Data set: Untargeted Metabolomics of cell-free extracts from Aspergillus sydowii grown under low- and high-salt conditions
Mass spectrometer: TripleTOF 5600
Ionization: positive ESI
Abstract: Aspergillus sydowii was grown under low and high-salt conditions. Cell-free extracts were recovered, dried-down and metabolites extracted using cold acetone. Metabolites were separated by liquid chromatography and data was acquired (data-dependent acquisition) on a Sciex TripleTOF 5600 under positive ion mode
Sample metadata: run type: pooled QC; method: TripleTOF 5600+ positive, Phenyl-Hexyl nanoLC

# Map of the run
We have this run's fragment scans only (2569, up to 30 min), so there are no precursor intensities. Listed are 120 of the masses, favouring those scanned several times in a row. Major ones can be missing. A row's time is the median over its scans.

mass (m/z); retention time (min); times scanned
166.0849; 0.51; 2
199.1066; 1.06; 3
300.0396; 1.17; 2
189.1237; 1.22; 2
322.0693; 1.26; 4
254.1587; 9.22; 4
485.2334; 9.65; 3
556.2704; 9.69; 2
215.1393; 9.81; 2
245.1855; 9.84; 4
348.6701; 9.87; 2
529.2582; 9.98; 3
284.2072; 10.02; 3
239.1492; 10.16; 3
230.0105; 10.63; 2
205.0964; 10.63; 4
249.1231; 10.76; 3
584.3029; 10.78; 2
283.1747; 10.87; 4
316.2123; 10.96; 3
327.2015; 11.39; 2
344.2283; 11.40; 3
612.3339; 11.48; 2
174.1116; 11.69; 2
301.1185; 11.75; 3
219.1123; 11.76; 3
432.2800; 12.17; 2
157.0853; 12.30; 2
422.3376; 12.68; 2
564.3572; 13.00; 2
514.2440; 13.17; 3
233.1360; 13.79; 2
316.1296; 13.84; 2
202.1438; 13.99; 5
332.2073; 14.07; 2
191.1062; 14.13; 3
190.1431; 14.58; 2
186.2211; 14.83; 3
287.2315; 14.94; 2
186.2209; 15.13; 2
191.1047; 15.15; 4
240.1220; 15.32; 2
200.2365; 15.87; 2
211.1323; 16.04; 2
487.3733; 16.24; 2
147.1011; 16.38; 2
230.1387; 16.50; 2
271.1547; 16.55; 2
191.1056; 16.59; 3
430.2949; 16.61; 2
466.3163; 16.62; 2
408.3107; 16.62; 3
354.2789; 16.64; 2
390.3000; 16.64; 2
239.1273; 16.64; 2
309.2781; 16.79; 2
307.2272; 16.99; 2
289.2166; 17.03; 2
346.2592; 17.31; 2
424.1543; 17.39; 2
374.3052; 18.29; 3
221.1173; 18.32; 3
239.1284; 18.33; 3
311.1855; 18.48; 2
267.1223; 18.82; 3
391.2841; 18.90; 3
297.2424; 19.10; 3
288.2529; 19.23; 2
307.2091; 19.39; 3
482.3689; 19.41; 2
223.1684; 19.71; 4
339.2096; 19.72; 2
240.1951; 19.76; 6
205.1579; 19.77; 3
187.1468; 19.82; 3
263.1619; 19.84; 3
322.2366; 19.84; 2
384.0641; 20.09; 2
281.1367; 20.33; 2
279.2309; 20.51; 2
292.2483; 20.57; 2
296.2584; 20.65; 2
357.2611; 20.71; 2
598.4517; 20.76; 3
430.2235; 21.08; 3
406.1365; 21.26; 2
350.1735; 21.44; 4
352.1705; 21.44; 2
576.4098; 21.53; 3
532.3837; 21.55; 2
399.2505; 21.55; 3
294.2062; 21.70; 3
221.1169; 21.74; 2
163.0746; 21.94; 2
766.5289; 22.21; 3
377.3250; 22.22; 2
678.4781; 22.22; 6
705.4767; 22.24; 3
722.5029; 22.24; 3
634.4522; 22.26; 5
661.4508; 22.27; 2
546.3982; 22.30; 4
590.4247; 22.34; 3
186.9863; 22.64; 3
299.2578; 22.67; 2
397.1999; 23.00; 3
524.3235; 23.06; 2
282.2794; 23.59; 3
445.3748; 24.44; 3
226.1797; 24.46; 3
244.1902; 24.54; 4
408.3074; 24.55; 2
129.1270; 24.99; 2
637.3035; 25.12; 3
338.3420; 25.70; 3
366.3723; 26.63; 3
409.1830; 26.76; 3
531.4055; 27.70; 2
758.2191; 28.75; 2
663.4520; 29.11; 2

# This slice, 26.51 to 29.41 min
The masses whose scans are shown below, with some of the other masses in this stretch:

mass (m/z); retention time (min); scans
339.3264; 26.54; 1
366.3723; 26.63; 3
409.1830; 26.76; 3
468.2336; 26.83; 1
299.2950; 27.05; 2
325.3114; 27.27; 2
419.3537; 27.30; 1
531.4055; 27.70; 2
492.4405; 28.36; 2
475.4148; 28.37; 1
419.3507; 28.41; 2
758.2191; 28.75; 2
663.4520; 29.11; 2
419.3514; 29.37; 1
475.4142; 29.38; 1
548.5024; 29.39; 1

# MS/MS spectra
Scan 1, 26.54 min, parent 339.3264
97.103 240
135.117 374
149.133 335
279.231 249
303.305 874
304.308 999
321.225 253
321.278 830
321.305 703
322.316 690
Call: The ion is C22H43O2+. A better scan would help confirm this.

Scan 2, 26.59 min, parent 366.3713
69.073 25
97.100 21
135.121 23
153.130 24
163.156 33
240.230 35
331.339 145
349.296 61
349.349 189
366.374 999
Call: Likely formula C24H47NO ([M+H]+, ion C24H48NO+). Estimated probability 0.72.
Peak formulas, by exact mass:
  97.100 = C7H13+
  331.339 = C24H43+ (loss of H2O + NH3)
  349.349 = C24H45O+ (loss of NH3)
  366.374 = C24H48NO+ (precursor)

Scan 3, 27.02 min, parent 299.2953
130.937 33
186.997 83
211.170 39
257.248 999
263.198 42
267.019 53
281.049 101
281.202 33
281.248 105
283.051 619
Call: Tentatively Isopropyl palmitate, CCCCCCCCCCCCCCCC(=O)OC(C)C or a related isomer (C19H38O2, [M+H]+). Estimated probability 0.54. Likely class: Fatty Acyls.
Peak formulas, by exact mass:
  257.248 = C16H33O2+ (loss of C3H6)

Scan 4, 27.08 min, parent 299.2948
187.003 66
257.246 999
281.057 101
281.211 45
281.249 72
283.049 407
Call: Tentatively Isopropyl palmitate, CCCCCCCCCCCCCCCC(=O)OC(C)C or a related isomer (C19H38O2, [M+H]+). Estimated probability 0.55.
Peak formulas, by exact mass:
  257.246 = C16H33O2+ (loss of C3H6)

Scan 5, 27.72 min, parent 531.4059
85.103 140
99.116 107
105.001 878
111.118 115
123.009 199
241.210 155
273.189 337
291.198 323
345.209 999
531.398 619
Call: C30H58O5S, [M+H]+, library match (level 2). SMILES CCCCCCCCCCCCOC(=O)CCSCCC(=O)OCCCCCCC(O)CCCCC The spectrum does not place double bonds or branches.
Peak formulas, by exact mass:
  85.103 = C6H13+
  99.116 = C7H15+
  105.001 = C3H5O2S+
  111.118 = C8H15+
  273.189 = C15H29O2S+
  345.209 = C18H33O4S+ (loss of C12H26O)

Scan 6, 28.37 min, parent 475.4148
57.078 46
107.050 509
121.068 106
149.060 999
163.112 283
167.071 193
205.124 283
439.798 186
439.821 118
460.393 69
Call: Tentatively octadecyl 3-(3-tert-butyl-4-hydroxyphenyl)propanoate, CCCCCCCCCCCCCCCCCCOC(=O)CCc1ccc(O)c(C(C)(C)C)c1 or a related isomer (C31H54O3, [M+H]+). Estimated probability 0.52.
Structure candidates for C31H54O3 [M+H]+, most likely first:
  0.42 octadecyl 3-(3-tert-butyl-4-hydroxyphenyl)propanoate, CCCCCCCCCCCCCCCCCCOC(=O)CCc1ccc(O)c(C(C)(C)C)c1
  0.04 tetradecyl 3-(3,5-ditert-butyl-4-hydroxyphenyl)propanoate, CCCCCCCCCCCCCCOC(=O)CCc1cc(C(C)(C)C)c(O)c(C(C)(C)C)c1
  0.54 not listed
Peak formulas, by exact mass:
  107.050 = C7H7O+
  149.060 = C9H9O2+
  163.112 = C11H15O+
  167.071 = C9H11O3+
  205.124 = C13H17O2+

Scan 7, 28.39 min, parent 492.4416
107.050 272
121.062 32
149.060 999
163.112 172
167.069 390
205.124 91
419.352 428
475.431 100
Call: Elutes with scan 6, and together they fit one molecule, C31H54O3, as [M+H]+ there and [M+NH4]+ here. Tentatively octadecyl 3-(3-tert-butyl-4-hydroxyphenyl)propanoate, CCCCCCCCCCCCCCCCCCOC(=O)CCc1ccc(O)c(C(C)(C)C)c1 or a related isomer (C31H54O3, [M+NH4]+). Estimated probability 0.70.
Peak formulas, by exact mass:
  107.050 = C7H7O+
  149.060 = C9H9O2+
  163.112 = C11H15O+
  167.069 = C9H11O3+
  205.124 = C13H17O2+
  419.352 = C27H47O3+ (loss of C4H11N)

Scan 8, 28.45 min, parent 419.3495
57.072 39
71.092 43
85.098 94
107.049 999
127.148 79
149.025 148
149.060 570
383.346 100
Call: Likely formula C27H46O3 ([M+H]+, ion C27H47O3+). Estimated probability 0.96. Likely class: Fatty Acyls.
Structure candidates for C27H46O3 [M+H]+, most likely first:
  0.29 octadecyl 3-(4-hydroxyphenyl)propanoate, CCCCCCCCCCCCCCCCCCOC(=O)CCc1ccc(O)cc1
  0.71 not listed
Peak formulas, by exact mass:
  107.049 = C7H7O+
  127.148 = C9H19+
  149.060 = C9H9O2+

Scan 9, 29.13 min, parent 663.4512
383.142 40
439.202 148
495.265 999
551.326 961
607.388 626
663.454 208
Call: [M+H]+ of Tris(2,4-di-tert-butylphenyl)phosphate (C42H63O4P); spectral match. CC(C)(C)c1ccc(OP(=O)(Oc2ccc(C(C)(C)C)cc2C(C)(C)C)Oc2ccc(C(C)(C)C)cc2C(C)(C)C)c(C(C)(C)C)c1.
Peak formulas, by exact mass:
  383.142 = C22H24O4P+
  439.202 = C26H32O4P+
  495.265 = C30H40O4P+ (loss of C12H24)
  551.326 = C34H48O4P+ (loss of C8H16)
  607.388 = C38H56O4P+ (loss of C4H8)
  663.454 = C42H64O4P+ (precursor)

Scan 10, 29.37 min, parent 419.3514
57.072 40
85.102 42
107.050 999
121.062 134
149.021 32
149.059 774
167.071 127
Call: Likely formula C27H46O3 ([M+H]+, ion C27H47O3+). Estimated probability 0.96. Likely class: Fatty Acyls.
Structure candidates for C27H46O3 [M+H]+, most likely first:
  0.29 octadecyl 3-(4-hydroxyphenyl)propanoate, CCCCCCCCCCCCCCCCCCOC(=O)CCc1ccc(O)cc1
  0.71 not listed
Peak formulas, by exact mass:
  85.102 = C6H13+
  107.050 = C7H7O+
  149.059 = C9H9O2+
  167.071 = C9H11O3+

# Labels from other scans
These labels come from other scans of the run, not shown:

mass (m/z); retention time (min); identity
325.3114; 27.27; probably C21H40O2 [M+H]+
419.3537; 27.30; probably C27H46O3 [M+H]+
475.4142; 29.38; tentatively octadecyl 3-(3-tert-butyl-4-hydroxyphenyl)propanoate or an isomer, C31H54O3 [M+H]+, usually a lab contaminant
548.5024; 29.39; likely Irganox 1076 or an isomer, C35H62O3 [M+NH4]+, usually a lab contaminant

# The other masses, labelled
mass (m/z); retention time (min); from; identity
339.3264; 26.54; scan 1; probably C22H43O2+
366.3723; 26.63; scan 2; probably C24H47NO [M+H]+
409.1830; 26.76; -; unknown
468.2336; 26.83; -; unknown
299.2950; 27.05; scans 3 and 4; tentatively Isopropyl palmitate or an isomer, C19H38O2 [M+H]+, usually a lab contaminant
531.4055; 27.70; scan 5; putatively CCCCCCCCCCCCOC(=O)CCSCCC(=O)OCCCCCCC(O)CCCCC or an isomer, C30H58O5S [M+H]+, usually a lab contaminant
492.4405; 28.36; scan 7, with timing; probably [M+NH4]+ of the molecule that gives 475.4148 (C31H54O3), usually a lab contaminant
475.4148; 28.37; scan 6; tentatively octadecyl 3-(3-tert-butyl-4-hydroxyphenyl)propanoate or an isomer, C31H54O3 [M+H]+, usually a lab contaminant
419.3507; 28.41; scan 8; probably C27H46O3 [M+H]+
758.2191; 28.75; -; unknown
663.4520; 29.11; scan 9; putatively Tris(2,4-di-tert-butylphenyl)phosphate, C42H63O4P [M+H]+, usually a lab contaminant
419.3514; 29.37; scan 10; probably C27H46O3 [M+H]+

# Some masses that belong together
- At 28.37 min, 2 masses probably come from one molecule, tentatively octadecyl 3-(3-tert-butyl-4-hydroxyphenyl)propanoate or an isomer (C31H54O3), usually a lab contaminant: 475.4148 [M+H]+ and 492.4405 [M+NH4]+.